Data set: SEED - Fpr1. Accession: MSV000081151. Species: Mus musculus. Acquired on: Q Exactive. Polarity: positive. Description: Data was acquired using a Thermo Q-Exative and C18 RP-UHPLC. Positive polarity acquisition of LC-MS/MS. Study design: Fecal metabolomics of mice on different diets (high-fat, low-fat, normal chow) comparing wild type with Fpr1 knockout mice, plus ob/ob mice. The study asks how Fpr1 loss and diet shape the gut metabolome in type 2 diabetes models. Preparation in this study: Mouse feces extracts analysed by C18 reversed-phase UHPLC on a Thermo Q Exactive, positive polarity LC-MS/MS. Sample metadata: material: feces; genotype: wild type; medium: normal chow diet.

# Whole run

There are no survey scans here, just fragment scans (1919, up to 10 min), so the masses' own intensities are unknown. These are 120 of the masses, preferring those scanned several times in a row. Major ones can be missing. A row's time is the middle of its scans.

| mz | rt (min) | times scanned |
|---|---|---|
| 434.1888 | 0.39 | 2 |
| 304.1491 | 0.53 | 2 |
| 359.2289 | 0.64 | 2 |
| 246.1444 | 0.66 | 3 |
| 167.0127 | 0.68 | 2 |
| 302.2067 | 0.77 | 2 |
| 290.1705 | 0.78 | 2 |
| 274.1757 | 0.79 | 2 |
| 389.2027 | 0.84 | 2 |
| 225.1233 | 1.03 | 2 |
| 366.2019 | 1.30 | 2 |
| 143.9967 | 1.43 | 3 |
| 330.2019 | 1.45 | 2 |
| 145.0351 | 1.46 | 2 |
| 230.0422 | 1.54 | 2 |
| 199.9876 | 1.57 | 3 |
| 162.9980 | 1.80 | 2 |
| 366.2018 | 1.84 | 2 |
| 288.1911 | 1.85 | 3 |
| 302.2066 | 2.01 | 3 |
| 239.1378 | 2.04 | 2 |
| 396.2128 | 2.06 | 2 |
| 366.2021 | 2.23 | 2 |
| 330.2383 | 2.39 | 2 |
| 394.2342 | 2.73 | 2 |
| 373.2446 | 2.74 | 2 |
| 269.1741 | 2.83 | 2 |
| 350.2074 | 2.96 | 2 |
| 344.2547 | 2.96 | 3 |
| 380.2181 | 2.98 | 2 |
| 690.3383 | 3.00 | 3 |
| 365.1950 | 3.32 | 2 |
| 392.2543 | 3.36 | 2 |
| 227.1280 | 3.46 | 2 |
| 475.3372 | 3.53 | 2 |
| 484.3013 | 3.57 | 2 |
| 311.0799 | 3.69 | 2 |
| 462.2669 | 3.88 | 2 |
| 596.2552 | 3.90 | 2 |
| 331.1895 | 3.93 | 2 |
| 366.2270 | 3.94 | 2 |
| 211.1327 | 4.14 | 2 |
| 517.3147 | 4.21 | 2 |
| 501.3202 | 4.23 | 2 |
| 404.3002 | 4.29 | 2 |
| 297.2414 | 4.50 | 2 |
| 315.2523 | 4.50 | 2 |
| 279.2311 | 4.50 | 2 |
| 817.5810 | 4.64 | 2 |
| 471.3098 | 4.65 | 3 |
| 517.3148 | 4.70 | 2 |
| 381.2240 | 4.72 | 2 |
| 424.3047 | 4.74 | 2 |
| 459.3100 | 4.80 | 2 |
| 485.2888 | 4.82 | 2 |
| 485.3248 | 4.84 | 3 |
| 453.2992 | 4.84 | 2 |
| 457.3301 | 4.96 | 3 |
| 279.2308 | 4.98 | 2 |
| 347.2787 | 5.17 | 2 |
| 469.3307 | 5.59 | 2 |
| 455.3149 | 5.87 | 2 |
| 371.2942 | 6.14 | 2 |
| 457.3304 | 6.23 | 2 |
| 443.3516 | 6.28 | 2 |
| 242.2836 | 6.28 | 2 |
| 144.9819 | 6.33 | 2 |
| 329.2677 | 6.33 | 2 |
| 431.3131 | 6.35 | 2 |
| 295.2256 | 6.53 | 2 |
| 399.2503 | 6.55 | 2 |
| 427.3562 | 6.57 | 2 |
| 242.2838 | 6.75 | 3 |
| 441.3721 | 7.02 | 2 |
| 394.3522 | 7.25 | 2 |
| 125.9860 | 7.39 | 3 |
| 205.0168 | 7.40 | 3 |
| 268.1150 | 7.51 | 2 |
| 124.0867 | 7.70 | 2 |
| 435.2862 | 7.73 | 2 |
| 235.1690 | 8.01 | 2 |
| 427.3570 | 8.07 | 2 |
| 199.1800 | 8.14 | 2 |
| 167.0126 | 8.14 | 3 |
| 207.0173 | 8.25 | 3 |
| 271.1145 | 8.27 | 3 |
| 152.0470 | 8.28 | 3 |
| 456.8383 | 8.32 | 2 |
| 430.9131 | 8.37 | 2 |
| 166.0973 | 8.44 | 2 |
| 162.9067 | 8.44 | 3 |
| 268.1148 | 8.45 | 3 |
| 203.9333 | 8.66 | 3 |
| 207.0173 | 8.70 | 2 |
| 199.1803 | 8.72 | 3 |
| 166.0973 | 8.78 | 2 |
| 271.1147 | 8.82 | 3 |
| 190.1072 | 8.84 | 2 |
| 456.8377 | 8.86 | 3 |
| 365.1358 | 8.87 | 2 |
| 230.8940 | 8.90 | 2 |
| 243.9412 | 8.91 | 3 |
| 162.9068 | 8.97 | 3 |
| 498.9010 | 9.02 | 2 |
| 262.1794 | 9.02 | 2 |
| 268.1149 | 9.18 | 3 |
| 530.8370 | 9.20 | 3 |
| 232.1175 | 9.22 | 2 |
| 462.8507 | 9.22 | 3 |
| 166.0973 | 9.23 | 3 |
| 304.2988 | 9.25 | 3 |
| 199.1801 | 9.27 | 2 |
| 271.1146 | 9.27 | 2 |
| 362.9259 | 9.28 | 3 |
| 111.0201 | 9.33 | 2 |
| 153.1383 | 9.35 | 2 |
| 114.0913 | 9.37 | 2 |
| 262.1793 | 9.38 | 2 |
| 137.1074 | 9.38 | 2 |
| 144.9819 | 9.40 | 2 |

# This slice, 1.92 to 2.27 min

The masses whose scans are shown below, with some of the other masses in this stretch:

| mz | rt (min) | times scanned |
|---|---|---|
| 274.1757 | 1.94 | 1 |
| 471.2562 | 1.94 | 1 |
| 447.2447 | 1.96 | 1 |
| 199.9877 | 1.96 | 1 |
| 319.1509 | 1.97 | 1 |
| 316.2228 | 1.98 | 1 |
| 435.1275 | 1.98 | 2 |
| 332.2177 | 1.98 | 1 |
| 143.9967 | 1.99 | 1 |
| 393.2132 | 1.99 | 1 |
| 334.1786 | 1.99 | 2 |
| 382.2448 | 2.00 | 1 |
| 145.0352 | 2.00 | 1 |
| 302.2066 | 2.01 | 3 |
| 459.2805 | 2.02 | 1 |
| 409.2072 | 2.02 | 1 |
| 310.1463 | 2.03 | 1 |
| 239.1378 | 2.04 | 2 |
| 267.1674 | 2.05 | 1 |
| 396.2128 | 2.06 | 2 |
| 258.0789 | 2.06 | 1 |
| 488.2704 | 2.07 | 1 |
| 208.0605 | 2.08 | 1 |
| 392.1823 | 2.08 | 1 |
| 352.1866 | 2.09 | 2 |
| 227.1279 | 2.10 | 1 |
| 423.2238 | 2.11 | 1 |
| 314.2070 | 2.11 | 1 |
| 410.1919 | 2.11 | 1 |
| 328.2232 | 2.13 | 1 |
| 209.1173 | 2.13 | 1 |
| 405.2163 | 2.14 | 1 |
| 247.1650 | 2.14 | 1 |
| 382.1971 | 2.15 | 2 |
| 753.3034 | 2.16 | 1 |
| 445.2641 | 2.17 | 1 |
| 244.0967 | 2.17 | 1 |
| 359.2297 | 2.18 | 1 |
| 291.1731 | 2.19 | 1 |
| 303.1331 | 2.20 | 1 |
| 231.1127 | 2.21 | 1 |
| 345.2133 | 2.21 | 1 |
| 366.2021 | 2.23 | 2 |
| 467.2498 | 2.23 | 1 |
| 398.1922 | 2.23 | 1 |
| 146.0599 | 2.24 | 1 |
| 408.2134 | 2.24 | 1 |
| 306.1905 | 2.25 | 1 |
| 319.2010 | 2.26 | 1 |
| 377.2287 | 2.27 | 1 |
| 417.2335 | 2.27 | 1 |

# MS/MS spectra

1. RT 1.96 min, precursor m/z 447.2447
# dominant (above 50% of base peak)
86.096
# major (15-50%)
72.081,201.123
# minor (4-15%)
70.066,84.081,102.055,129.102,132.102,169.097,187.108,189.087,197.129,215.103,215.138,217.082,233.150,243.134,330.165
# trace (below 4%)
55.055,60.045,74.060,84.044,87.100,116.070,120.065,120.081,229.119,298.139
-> Tentative composition C19H35N4O8+. (p = 0.63).
Peaks: m/z 70.066 C4H8N+; m/z 72.081 C4H10N+; m/z 84.081 C5H10N+; m/z 86.096 C5H12N+; m/z 102.055 C4H8NO2+; m/z 129.102 C6H13N2O+; m/z 132.102 C6H14NO2+; m/z 169.097 C8H13N2O2+; m/z 187.108 C8H15N2O3+; m/z 189.087 C7H13N2O4+; m/z 197.129 C10H17N2O2+; m/z 201.123 C9H17N2O3+; m/z 215.103 C9H15N2O4+; m/z 215.138 C10H19N2O3+; m/z 217.082 C8H13N2O5+; m/z 233.150 C10H21N2O4+; m/z 243.134 C11H19N2O4+; m/z 330.165 C14H24N3O6+

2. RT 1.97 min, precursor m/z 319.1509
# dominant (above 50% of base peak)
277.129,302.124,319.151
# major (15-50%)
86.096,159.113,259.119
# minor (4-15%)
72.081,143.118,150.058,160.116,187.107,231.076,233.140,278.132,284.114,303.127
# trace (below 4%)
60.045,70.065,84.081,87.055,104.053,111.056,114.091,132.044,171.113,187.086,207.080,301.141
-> Tentative composition C14H19N6O3+. (p = 0.77).
Peaks: m/z 72.081 C4H10N+; m/z 86.096 C5H12N+; m/z 143.118 C7H15N2O+; m/z 159.113 C7H15N2O2+; m/z 187.107 C8H15N2O3+; m/z 231.076 C12H11N2O3+ (C2H8N4 lost); m/z 233.140 C12H17N4O+ (C2H2N2O2 lost); m/z 259.119 C13H15N4O2+ (CH4N2O lost); m/z 277.129 C13H17N4O3+ (CH2N2 lost); m/z 284.114 C14H14N5O2+ (H2O + NH3 lost); m/z 302.124 C14H16N5O3+ (NH3 lost); m/z 319.151 C14H19N6O3+ precursor

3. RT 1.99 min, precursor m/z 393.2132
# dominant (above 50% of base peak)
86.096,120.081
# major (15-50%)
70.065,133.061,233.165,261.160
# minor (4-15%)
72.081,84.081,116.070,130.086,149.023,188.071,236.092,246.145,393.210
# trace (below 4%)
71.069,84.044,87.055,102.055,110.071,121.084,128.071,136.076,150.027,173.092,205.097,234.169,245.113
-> Tentatively Leu-Phe-Asn, CC(C)CC(N)C(=O)NC(Cc1ccccc1)C(=O)NC(CC(N)=O)C(=O)O or a related isomer (C19H28N4O5, [M+H]+). (p = 0.52). Class: Polypeptides.
Chance of each structure for C19H28N4O5 [M+H]+: 0.07 Leu-Phe-Asn, CC(C)CC(N)C(=O)NC(Cc1ccccc1)C(=O)NC(CC(N)=O)C(=O)O; 0.04 Ile-Phe-Asn, CCC(C)C(N)C(=O)NC(Cc1ccccc1)C(=O)NC(CC(N)=O)C(=O)O; 0.89 not listed
Peaks: m/z 70.065 C4H8N+; m/z 72.081 C4H10N+; m/z 84.081 C5H10N+; m/z 86.096 C5H12N+; m/z 116.070 C5H10NO2+; m/z 120.081 C8H10N+; m/z 130.086 C6H12NO2+; m/z 133.061 C4H9N2O3+; m/z 149.023 C8H5O3+; m/z 188.071 C11H10NO2+; m/z 233.165 C14H21N2O+; m/z 236.092 C12H14NO4+; m/z 246.145 C10H20N3O4+; m/z 261.160 C15H21N2O2+; m/z 393.210 C19H29N4O5+ precursor

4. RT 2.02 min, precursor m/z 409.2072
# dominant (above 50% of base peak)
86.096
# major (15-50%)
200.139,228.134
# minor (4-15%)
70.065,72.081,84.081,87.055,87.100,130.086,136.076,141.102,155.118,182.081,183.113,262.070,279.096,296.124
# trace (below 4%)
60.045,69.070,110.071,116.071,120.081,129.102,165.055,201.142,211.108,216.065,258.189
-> Tentatively Asn-Ile-Tyr, CCC(C)C(NC(=O)C(N)CC(N)=O)C(=O)NC(Cc1ccc(O)cc1)C(=O)O or a related isomer (C19H28N4O6, [M+H]+). (p = 0.52). Class: Polypeptides.
Chance of each structure for C19H28N4O6 [M+H]+: 0.18 Asn-Ile-Tyr, CCC(C)C(NC(=O)C(N)CC(N)=O)C(=O)NC(Cc1ccc(O)cc1)C(=O)O; 0.04 Asn-Leu-Tyr, CC(C)CC(NC(=O)C(N)CC(N)=O)C(=O)NC(Cc1ccc(O)cc1)C(=O)O; 0.04 Ile-Asn-Tyr, CCC(C)C(N)C(=O)NC(CC(N)=O)C(=O)NC(Cc1ccc(O)cc1)C(=O)O; 0.74 not listed
Peaks: m/z 70.065 C4H8N+; m/z 72.081 C4H10N+; m/z 84.081 C5H10N+; m/z 86.096 C5H12N+; m/z 87.055 C3H7N2O+; m/z 130.086 C6H12NO2+; m/z 136.076 C8H10NO+; m/z 141.102 C7H13N2O+; m/z 155.118 C8H15N2O+; m/z 182.081 C9H12NO3+; m/z 183.113 C9H15N2O2+; m/z 200.139 C9H18N3O2+; m/z 228.134 C10H18N3O3+; m/z 262.070 C13H12NO5+; m/z 279.096 C13H15N2O5+; m/z 296.124 C13H18N3O5+

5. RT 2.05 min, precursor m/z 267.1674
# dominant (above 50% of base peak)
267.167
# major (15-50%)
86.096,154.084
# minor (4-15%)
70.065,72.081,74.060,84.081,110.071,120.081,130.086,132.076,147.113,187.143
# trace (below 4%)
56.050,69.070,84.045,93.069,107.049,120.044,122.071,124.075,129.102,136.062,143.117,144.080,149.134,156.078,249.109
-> Likely formula C12H24N2O3 ([M+Na]+, ion C12H24N2NaO3+). (p = 0.91). Class: Carboxylic acids and derivatives.
Chance of each structure for C12H24N2O3 [M+Na]+: 0.06 Isoleucylisoleucine, CCC(C)C(N)C(=O)NC(C(=O)O)C(C)CC; 0.04 H-Ile-Leu-OH, CCC(C)C(N)C(=O)NC(CC(C)C)C(=O)O; 0.04 Leucylleucine, CC(C)CC(N)C(=O)NC(CC(C)C)C(=O)O; 0.86 not listed
Peaks: m/z 56.050 C3H6N+; m/z 69.070 C5H9+; m/z 70.065 C4H8N+; m/z 72.081 C4H10N+; m/z 74.060 C3H8NO+; m/z 84.045 C4H6NO+; m/z 84.081 C5H10N+; m/z 86.096 C5H12N+; m/z 93.069 C7H9+; m/z 107.049 C7H7O+; m/z 120.044 C7H6NO+; m/z 120.081 C8H10N+; m/z 124.075 C7H10NO+; m/z 129.102 C6H13N2O+; m/z 130.086 C6H12NO2+; m/z 143.117 C7H15N2O+; m/z 144.080 C10H10N+; m/z 147.113 C6H15N2O2+; m/z 154.084 C6H13NNaO2+; m/z 187.143 C9H19N2O2+ (C3H5NaO lost); m/z 267.167 C12H24N2NaO3+ precursor

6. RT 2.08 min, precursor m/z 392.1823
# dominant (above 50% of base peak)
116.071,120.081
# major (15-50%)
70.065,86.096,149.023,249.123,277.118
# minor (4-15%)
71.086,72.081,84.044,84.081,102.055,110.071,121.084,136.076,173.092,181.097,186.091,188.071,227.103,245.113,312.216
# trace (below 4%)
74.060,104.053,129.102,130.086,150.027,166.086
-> Tentatively Glu-Phe-Pro, NC(CCC(=O)O)C(=O)NC(Cc1ccccc1)C(=O)N1CCCC1C(=O)O or a related isomer (C19H25N3O6, [M+H]+). (p = 0.69). Class: Carboxylic acids and derivatives.
Peaks: m/z 70.065 C4H8N+; m/z 71.086 C5H11+; m/z 72.081 C4H10N+; m/z 84.044 C4H6NO+; m/z 84.081 C5H10N+; m/z 86.096 C5H12N+; m/z 102.055 C4H8NO2+; m/z 110.071 C5H8N3+; m/z 116.071 C5H10NO2+; m/z 120.081 C8H10N+; m/z 136.076 C8H10NO+; m/z 149.023 C8H5O3+; m/z 173.092 C7H13N2O3+; m/z 181.097 C9H13N2O2+; m/z 186.091 C12H12NO+; m/z 188.071 C11H10NO2+; m/z 227.103 C10H15N2O4+; m/z 245.113 C10H17N2O5+; m/z 249.123 C13H17N2O3+; m/z 277.118 C14H17N2O4+

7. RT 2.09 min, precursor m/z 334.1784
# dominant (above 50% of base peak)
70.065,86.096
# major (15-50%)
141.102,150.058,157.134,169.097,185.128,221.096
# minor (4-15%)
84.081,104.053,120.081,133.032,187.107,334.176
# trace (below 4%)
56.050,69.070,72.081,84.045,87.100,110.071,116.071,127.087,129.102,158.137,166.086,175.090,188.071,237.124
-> Tentative composition C17H24N3O4+. (p = 0.64).
Peaks: m/z 70.065 C4H8N+; m/z 84.081 C5H10N+; m/z 86.096 C5H12N+; m/z 120.081 C8H10N+; m/z 141.102 C7H13N2O+; m/z 157.134 C8H17N2O+; m/z 169.097 C8H13N2O2+; m/z 185.128 C9H17N2O2+; m/z 187.107 C8H15N2O3+; m/z 221.096 C16H13O+; m/z 334.176 C17H24N3O4+ precursor

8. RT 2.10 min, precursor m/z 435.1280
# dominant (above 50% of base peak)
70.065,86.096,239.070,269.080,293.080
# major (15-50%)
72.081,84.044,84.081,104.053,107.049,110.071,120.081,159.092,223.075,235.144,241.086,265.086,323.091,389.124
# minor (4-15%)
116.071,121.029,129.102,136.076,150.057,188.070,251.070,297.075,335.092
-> Mass differences fit CH2O2 to 389.124. Low-mass fragments fit 159.092 C10H11N2+, 136.076 C8H10NO+, 120.081 C8H10N+, 116.071 C5H10NO2+, 110.071 C5H8N3+, 107.049 C7H7O+, 86.096 C5H12N+, 84.081 C5H10N+, 84.044 C4H6NO+, 72.081 C4H10N+, 70.065 C4H8N+.

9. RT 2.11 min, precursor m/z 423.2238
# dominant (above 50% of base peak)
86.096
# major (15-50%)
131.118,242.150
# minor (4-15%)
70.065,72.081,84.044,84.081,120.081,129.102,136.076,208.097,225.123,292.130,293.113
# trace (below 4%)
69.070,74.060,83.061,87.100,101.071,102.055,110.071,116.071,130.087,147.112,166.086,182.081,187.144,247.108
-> Tentatively Ile-Gln-Tyr, CCC(C)C(N)C(=O)NC(CCC(N)=O)C(=O)NC(Cc1ccc(O)cc1)C(=O)O or a related isomer (C20H30N4O6, [M+H]+). (p = 0.52).
Chance of each structure for C20H30N4O6 [M+H]+: 0.22 Ile-Gln-Tyr, CCC(C)C(N)C(=O)NC(CCC(N)=O)C(=O)NC(Cc1ccc(O)cc1)C(=O)O; 0.04 Leu-Gln-Tyr, CC(C)CC(N)C(=O)NC(CCC(N)=O)C(=O)NC(Cc1ccc(O)cc1)C(=O)O; 0.74 not listed
Peaks: m/z 70.065 C4H8N+; m/z 72.081 C4H10N+; m/z 84.044 C4H6NO+; m/z 84.081 C5H10N+; m/z 86.096 C5H12N+; m/z 120.081 C8H10N+; m/z 129.102 C6H13N2O+; m/z 131.118 C6H15N2O+; m/z 136.076 C8H10NO+; m/z 208.097 C11H14NO3+; m/z 225.123 C11H17N2O3+; m/z 242.150 C11H20N3O3+; m/z 292.130 C14H18N3O4+; m/z 293.113 C14H17N2O5+

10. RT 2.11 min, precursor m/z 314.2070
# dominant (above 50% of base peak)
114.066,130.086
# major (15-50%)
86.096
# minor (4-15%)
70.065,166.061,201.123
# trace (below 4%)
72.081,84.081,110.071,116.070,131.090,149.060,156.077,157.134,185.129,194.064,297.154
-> Likely formula C15H27N3O4 ([M+H]+, ion C15H28N3O4+). (p = 0.75).
Peaks: m/z 70.065 C4H8N+; m/z 86.096 C5H12N+; m/z 114.066 C4H8N3O+; m/z 130.086 C6H12NO2+; m/z 166.061 C7H8N3O2+; m/z 201.123 C9H17N2O3+

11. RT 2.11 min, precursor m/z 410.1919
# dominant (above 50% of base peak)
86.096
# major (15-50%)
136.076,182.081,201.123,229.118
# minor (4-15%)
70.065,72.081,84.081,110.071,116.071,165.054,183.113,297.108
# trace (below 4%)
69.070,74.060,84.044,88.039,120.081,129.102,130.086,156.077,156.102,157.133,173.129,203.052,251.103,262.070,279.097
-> Tentatively Ile-Asp-Tyr, CCC(C)C(N)C(=O)NC(CC(=O)O)C(=O)NC(Cc1ccc(O)cc1)C(=O)O or a related isomer (C19H27N3O7, [M+H]+). (p = 0.52). Class: Polypeptides.
Chance of each structure for C19H27N3O7 [M+H]+: 0.37 Ile-Asp-Tyr, CCC(C)C(N)C(=O)NC(CC(=O)O)C(=O)NC(Cc1ccc(O)cc1)C(=O)O; 0.08 Leu-Asp-Tyr, CC(C)CC(N)C(=O)NC(CC(=O)O)C(=O)NC(Cc1ccc(O)cc1)C(=O)O; 0.55 not listed
Peaks: m/z 70.065 C4H8N+; m/z 72.081 C4H10N+; m/z 84.081 C5H10N+; m/z 86.096 C5H12N+; m/z 110.071 C5H8N3+; m/z 116.071 C5H10NO2+; m/z 136.076 C8H10NO+; m/z 165.054 C9H9O3+; m/z 182.081 C9H12NO3+; m/z 183.113 C9H15N2O2+; m/z 201.123 C9H17N2O3+; m/z 229.118 C10H17N2O4+; m/z 297.108 C13H17N2O6+

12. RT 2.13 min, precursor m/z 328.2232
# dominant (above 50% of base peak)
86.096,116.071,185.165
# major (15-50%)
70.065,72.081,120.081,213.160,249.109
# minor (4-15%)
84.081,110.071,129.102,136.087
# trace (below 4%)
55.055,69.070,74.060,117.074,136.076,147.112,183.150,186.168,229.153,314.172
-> Likely formula C16H29N3O4 ([M+H]+, ion C16H30N3O4+). (p = 0.97). Class: Carboxylic acids and derivatives.
Chance of each structure for C16H29N3O4 [M+H]+: 0.10 Ile-Val-Pro, CCC(C)C(N)C(=O)NC(C(=O)N1CCCC1C(=O)O)C(C)C; 0.08 Val-Ile-Pro, CCC(C)C(NC(=O)C(N)C(C)C)C(=O)N1CCCC1C(=O)O; 0.06 Leu-Val-Pro, CC(C)CC(N)C(=O)NC(C(=O)N1CCCC1C(=O)O)C(C)C; 0.04 Val-Leu-Pro, CC(C)CC(NC(=O)C(N)C(C)C)C(=O)N1CCCC1C(=O)O; 0.72 not listed
Peaks: m/z 70.065 C4H8N+; m/z 72.081 C4H10N+; m/z 84.081 C5H10N+; m/z 86.096 C5H12N+; m/z 110.071 C5H8N3+; m/z 116.071 C5H10NO2+; m/z 120.081 C8H10N+; m/z 129.102 C6H13N2O+; m/z 136.087 C7H10N3+; m/z 185.165 C10H21N2O+; m/z 213.160 C11H21N2O2+

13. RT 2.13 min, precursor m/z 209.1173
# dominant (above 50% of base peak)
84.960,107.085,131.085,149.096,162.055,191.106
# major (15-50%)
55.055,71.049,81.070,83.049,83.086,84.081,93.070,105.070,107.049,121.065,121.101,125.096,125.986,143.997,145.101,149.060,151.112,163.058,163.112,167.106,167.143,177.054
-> Mass differences fit H2O to 191.106, CH2O2 to 163.112, C2H4O2 to 149.096, CH2O2 + H2O to 145.101. Low-mass fragments fit 151.112 C10H15O+, 145.101 C11H13+, 131.085 C10H11+, 125.096 C8H13O+, 121.101 C9H13+, 121.065 C8H9O+, 107.085 C8H11+, 107.049 C7H7O+, 105.070 C8H9+, 93.070 C7H9+, 84.081 C5H10N+, 83.086 C6H11+, 83.049 C5H7O+, 81.070 C6H9+, 71.049 C4H7O+, 55.055 C4H7+.

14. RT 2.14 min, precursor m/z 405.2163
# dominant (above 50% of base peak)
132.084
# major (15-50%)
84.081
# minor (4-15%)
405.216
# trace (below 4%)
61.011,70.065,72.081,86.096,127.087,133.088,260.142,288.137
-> Ranked ion formulas (unconfirmed): C17H33N4O5S+ 0.32. Low-mass fragments fit 84.081 C5H10N+.

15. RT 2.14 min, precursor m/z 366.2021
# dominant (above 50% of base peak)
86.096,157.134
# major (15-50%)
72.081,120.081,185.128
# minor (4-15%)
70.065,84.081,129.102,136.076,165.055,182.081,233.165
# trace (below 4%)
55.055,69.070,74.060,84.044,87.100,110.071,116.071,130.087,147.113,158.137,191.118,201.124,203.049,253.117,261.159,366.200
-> Likely formula C18H27N3O5 ([M+H]+, ion C18H28N3O5+). (p = 0.99). Class: Polypeptides.
Chance of each structure for C18H27N3O5 [M+H]+: 0.17 Ile-Ala-Tyr, CCC(C)C(N)C(=O)NC(C)C(=O)NC(Cc1ccc(O)cc1)C(=O)O; 0.10 Ala-Ile-Tyr, CCC(C)C(NC(=O)C(C)N)C(=O)NC(Cc1ccc(O)cc1)C(=O)O; 0.06 Leu-Ala-Tyr, CC(C)CC(N)C(=O)NC(C)C(=O)NC(Cc1ccc(O)cc1)C(=O)O; 0.67 not listed
Peaks: m/z 70.065 C4H8N+; m/z 72.081 C4H10N+; m/z 84.081 C5H10N+; m/z 86.096 C5H12N+; m/z 120.081 C8H10N+; m/z 129.102 C6H13N2O+; m/z 136.076 C8H10NO+; m/z 157.134 C8H17N2O+; m/z 165.055 C9H9O3+; m/z 182.081 C9H12NO3+; m/z 185.128 C9H17N2O2+; m/z 233.165 C14H21N2O+; m/z 366.200 C18H28N3O5+ precursor

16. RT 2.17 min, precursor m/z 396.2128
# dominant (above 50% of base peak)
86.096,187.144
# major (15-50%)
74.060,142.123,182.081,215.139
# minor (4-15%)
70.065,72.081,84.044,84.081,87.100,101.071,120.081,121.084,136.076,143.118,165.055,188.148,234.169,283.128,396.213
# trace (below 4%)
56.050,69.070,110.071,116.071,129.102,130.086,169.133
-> Likely formula C19H29N3O6 ([M+H]+, ion C19H30N3O6+). (p = 0.99). Class: Polypeptides.
Chance of each structure for C19H29N3O6 [M+H]+: 0.27 Thr-Leu-Tyr, CC(C)CC(NC(=O)C(N)C(C)O)C(=O)NC(Cc1ccc(O)cc1)C(=O)O; 0.11 Thr-Ile-Tyr, CCC(C)C(NC(=O)C(N)C(C)O)C(=O)NC(Cc1ccc(O)cc1)C(=O)O; 0.62 not listed
Peaks: m/z 70.065 C4H8N+; m/z 72.081 C4H10N+; m/z 74.060 C3H8NO+; m/z 84.044 C4H6NO+; m/z 84.081 C5H10N+; m/z 86.096 C5H12N+; m/z 101.071 C4H9N2O+; m/z 120.081 C8H10N+; m/z 136.076 C8H10NO+; m/z 142.123 C8H16NO+; m/z 143.118 C7H15N2O+; m/z 165.055 C9H9O3+; m/z 182.081 C9H12NO3+; m/z 187.144 C9H19N2O2+; m/z 215.139 C10H19N2O3+; m/z 234.169 C11H24NO4+; m/z 283.128 C13H19N2O5+; m/z 396.213 C19H30N3O6+ precursor

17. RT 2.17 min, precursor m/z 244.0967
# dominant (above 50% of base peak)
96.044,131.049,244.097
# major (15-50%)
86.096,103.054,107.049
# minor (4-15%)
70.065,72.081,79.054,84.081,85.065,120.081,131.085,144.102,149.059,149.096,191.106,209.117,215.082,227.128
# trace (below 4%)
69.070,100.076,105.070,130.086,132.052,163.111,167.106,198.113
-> Tentative composition C14H14NO3+. (p = 0.86).
Peaks: m/z 70.065 C4H8N+; m/z 79.054 C6H7+; m/z 85.065 C5H9O+; m/z 96.044 C5H6NO+; m/z 103.054 C8H7+; m/z 107.049 C7H7O+; m/z 120.081 C8H10N+; m/z 131.049 C9H7O+; m/z 131.085 C10H11+; m/z 244.097 C14H14NO3+ precursor

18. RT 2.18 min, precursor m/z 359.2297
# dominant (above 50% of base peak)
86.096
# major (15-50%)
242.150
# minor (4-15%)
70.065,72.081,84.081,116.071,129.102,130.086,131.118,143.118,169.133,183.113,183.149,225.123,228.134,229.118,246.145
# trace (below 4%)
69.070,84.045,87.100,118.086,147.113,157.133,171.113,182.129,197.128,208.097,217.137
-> Tentatively Ile-Gln-Val, CCC(C)C(N)C(=O)NC(CCC(N)=O)C(=O)NC(C(=O)O)C(C)C or a related isomer (C16H30N4O5, [M+H]+). (p = 0.52). Class: Carboxylic acids and derivatives.
Chance of each structure for C16H30N4O5 [M+H]+: 0.38 Ile-Gln-Val, CCC(C)C(N)C(=O)NC(CCC(N)=O)C(=O)NC(C(=O)O)C(C)C; 0.11 Leu-Gln-Val, CC(C)CC(N)C(=O)NC(CCC(N)=O)C(=O)NC(C(=O)O)C(C)C; 0.51 not listed
Peaks: m/z 70.065 C4H8N+; m/z 72.081 C4H10N+; m/z 84.081 C5H10N+; m/z 86.096 C5H12N+; m/z 116.071 C5H10NO2+; m/z 129.102 C6H13N2O+; m/z 130.086 C6H12NO2+; m/z 131.118 C6H15N2O+; m/z 143.118 C7H15N2O+; m/z 169.133 C9H17N2O+; m/z 183.113 C9H15N2O2+; m/z 183.149 C10H19N2O+; m/z 225.123 C11H17N2O3+; m/z 228.134 C10H18N3O3+; m/z 229.118 C10H17N2O4+; m/z 242.150 C11H20N3O3+; m/z 246.145 C10H20N3O4+

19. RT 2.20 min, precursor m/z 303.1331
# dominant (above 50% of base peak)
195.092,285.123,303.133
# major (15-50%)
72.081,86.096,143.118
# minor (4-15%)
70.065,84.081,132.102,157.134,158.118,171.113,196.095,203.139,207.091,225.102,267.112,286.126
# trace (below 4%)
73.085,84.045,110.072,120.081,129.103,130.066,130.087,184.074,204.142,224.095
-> [M+H]+ of C16H18N2O4; best candidate, uncertain: Aspergillspin B, OCC(O)C(O)CC(O)c1nccc2c1[nH]c1ccccc12. (p = 0.64).
Chance of each structure for C16H18N2O4 [M+H]+: 0.64 Aspergillspin B, OCC(O)C(O)CC(O)c1nccc2c1[nH]c1ccccc12; 0.36 not listed
Peaks: m/z 70.065 C4H8N+; m/z 72.081 C4H10N+; m/z 84.081 C5H10N+; m/z 86.096 C5H12N+; m/z 132.102 C6H14NO2+; m/z 171.113 C8H15N2O2+; m/z 195.092 C13H11N2+; m/z 207.091 C14H11N2+; m/z 225.102 C14H13N2O+ (C2H6O3 lost); m/z 267.112 C16H15N2O2+ (2 H2O lost); m/z 285.123 C16H17N2O3+ (H2O lost); m/z 303.133 C16H19N2O4+ precursor

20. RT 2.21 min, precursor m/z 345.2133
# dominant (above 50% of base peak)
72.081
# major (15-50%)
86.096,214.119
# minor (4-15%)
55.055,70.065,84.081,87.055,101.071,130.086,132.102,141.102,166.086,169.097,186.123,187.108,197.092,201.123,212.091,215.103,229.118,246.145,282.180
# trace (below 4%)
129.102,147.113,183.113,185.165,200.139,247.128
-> Likely formula C15H28N4O5 ([M+H]+, ion C15H29N4O5+). (p = 0.94).
Chance of each structure for C15H28N4O5 [M+H]+: 0.19 Val-Asn-Ile, CCC(C)C(NC(=O)C(CC(N)=O)NC(=O)C(N)C(C)C)C(=O)O; 0.05 Val-Asn-Leu, CC(C)CC(NC(=O)C(CC(N)=O)NC(=O)C(N)C(C)C)C(=O)O; 0.76 not listed
Peaks: m/z 55.055 C4H7+; m/z 70.065 C4H8N+; m/z 72.081 C4H10N+; m/z 84.081 C5H10N+; m/z 86.096 C5H12N+; m/z 87.055 C3H7N2O+; m/z 101.071 C4H9N2O+; m/z 130.086 C6H12NO2+; m/z 132.102 C6H14NO2+; m/z 141.102 C7H13N2O+; m/z 166.086 C9H12NO2+; m/z 169.097 C8H13N2O2+; m/z 186.123 C8H16N3O2+; m/z 187.108 C8H15N2O3+; m/z 197.092 C9H13N2O3+; m/z 201.123 C9H17N2O3+; m/z 212.091 C10H14NO4+; m/z 214.119 C9H16N3O3+; m/z 215.103 C9H15N2O4+; m/z 229.118 C10H17N2O4+; m/z 246.145 C10H20N3O4+ (C5H9NO lost); m/z 282.180 C14H24N3O3+ (CH5NO2 lost)

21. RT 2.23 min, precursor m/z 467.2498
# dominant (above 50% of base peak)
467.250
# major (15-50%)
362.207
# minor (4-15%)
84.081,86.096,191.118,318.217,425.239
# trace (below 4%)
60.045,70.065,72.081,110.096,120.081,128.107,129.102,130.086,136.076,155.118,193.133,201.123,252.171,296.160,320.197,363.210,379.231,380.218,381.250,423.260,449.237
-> Tentative composition C22H35N4O7+. (p = 0.58).
Chance of each structure for C22H34N4O7 [M+H]+: 0.23 CC(=O)NC(CCCCN=c1ccn(CCCCC(NC(C)=O)C(=O)O)c(C)c1O)C(=O)O; 0.77 not listed
Peaks: m/z 60.045 C2H6NO+; m/z 70.065 C4H8N+; m/z 72.081 C4H10N+; m/z 84.081 C5H10N+; m/z 86.096 C5H12N+; m/z 110.096 C7H12N+; m/z 120.081 C8H10N+; m/z 128.107 C7H14NO+; m/z 129.102 C6H13N2O+; m/z 130.086 C6H12NO2+; m/z 136.076 C8H10NO+; m/z 155.118 C8H15N2O+; m/z 191.118 C11H15N2O+; m/z 193.133 C11H17N2O+; m/z 201.123 C9H17N2O3+; m/z 252.171 C13H22N3O2+; m/z 296.160 C14H22N3O4+; m/z 318.217 C18H28N3O2+; m/z 320.197 C17H26N3O3+; m/z 362.207 C19H28N3O4+; m/z 380.218 C19H30N3O5+ (C3H5NO2 lost); m/z 381.250 C19H33N4O4+ (C3H2O3 lost); m/z 423.260 C21H35N4O5+ (CO2 lost); m/z 425.239 C20H33N4O6+ (C2H2O lost); m/z 449.237 C22H33N4O6+ (H2O lost); m/z 467.250 C22H35N4O7+ precursor

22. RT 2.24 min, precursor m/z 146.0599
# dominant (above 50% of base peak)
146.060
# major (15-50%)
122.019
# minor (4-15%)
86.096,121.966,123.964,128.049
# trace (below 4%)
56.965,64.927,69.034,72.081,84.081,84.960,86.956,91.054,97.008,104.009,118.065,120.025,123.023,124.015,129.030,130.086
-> Tentative composition C9H8NO+.

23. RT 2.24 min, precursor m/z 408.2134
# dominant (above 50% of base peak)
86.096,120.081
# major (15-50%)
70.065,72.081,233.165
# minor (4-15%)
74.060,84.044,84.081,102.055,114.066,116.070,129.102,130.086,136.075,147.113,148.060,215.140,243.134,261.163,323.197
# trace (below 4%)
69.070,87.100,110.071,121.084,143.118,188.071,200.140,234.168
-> Tentatively Leu-Glu-Phe, CC(C)CC(N)C(=O)NC(CCC(=O)O)C(=O)NC(Cc1ccccc1)C(=O)O or a related isomer (C20H29N3O6, [M+H]+). (p = 0.52).
Peaks: m/z 70.065 C4H8N+; m/z 72.081 C4H10N+; m/z 74.060 C3H8NO+; m/z 84.044 C4H6NO+; m/z 84.081 C5H10N+; m/z 86.096 C5H12N+; m/z 102.055 C4H8NO2+; m/z 114.066 C4H8N3O+; m/z 116.070 C5H10NO2+; m/z 120.081 C8H10N+; m/z 129.102 C6H13N2O+; m/z 130.086 C6H12NO2+; m/z 136.075 C8H10NO+; m/z 147.113 C6H15N2O2+; m/z 148.060 C5H10NO4+; m/z 215.140 C10H19N2O3+; m/z 233.165 C14H21N2O+; m/z 243.134 C11H19N2O4+; m/z 323.197 C17H27N2O4+ (C3H3NO2 lost)

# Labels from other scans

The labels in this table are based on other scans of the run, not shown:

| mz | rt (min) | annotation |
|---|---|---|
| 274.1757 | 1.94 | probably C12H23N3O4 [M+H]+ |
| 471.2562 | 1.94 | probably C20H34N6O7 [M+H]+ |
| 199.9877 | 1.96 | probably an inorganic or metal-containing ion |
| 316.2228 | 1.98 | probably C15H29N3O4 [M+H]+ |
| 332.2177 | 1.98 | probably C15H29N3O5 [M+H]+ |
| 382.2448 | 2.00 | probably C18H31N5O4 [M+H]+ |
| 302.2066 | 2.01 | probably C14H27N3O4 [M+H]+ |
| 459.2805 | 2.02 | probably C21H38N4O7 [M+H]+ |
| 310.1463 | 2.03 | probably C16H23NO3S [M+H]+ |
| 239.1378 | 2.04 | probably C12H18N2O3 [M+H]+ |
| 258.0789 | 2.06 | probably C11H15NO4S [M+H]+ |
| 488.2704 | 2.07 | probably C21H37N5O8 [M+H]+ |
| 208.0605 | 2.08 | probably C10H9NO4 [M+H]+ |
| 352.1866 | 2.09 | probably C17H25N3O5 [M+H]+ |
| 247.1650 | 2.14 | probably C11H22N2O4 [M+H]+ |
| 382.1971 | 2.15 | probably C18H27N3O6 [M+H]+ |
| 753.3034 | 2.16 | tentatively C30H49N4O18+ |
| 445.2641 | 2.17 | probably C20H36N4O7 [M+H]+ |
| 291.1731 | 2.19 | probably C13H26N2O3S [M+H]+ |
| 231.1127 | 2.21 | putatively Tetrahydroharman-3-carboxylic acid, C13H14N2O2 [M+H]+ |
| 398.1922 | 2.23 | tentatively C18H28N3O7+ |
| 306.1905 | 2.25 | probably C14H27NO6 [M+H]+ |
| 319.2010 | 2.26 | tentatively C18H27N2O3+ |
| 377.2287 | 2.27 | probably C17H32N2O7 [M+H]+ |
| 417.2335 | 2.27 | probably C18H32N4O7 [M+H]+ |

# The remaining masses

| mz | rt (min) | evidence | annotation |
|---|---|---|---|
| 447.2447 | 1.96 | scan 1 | tentatively C19H35N4O8+ |
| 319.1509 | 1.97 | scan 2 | tentatively C14H19N6O3+ |
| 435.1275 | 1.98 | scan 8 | not assigned |
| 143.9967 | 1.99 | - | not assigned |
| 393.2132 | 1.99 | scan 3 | tentatively Leu-Phe-Asn or an isomer, C19H28N4O5 [M+H]+ |
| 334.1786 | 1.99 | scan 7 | tentatively C17H24N3O4+ |
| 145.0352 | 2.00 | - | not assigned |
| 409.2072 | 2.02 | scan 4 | tentatively Asn-Ile-Tyr or an isomer, C19H28N4O6 [M+H]+ |
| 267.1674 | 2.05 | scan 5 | probably C12H24N2O3 [M+Na]+ |
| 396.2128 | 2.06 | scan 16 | probably C19H29N3O6 [M+H]+ |
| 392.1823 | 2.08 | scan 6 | tentatively Glu-Phe-Pro or an isomer, C19H25N3O6 [M+H]+ |
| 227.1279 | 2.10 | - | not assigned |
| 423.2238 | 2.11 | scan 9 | tentatively Ile-Gln-Tyr or an isomer, C20H30N4O6 [M+H]+ |
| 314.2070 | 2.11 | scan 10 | probably C15H27N3O4 [M+H]+ |
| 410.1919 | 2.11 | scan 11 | tentatively Ile-Asp-Tyr or an isomer, C19H27N3O7 [M+H]+ |
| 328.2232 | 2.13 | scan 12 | probably C16H29N3O4 [M+H]+ |
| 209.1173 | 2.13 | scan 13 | not assigned |
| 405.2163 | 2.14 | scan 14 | not assigned |
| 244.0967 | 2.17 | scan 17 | tentatively C14H14NO3+ |
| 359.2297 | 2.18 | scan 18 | tentatively Ile-Gln-Val or an isomer, C16H30N4O5 [M+H]+ |
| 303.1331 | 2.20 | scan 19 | tentatively Aspergillspin B, C16H18N2O4 [M+H]+ |
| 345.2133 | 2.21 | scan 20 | probably C15H28N4O5 [M+H]+ |
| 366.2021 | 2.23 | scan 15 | probably C18H27N3O5 [M+H]+ |
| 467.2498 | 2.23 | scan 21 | tentatively C22H35N4O7+ |
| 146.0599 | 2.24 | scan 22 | tentatively C9H8NO+ |
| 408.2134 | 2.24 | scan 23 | tentatively Leu-Glu-Phe or an isomer, C20H29N3O6 [M+H]+ |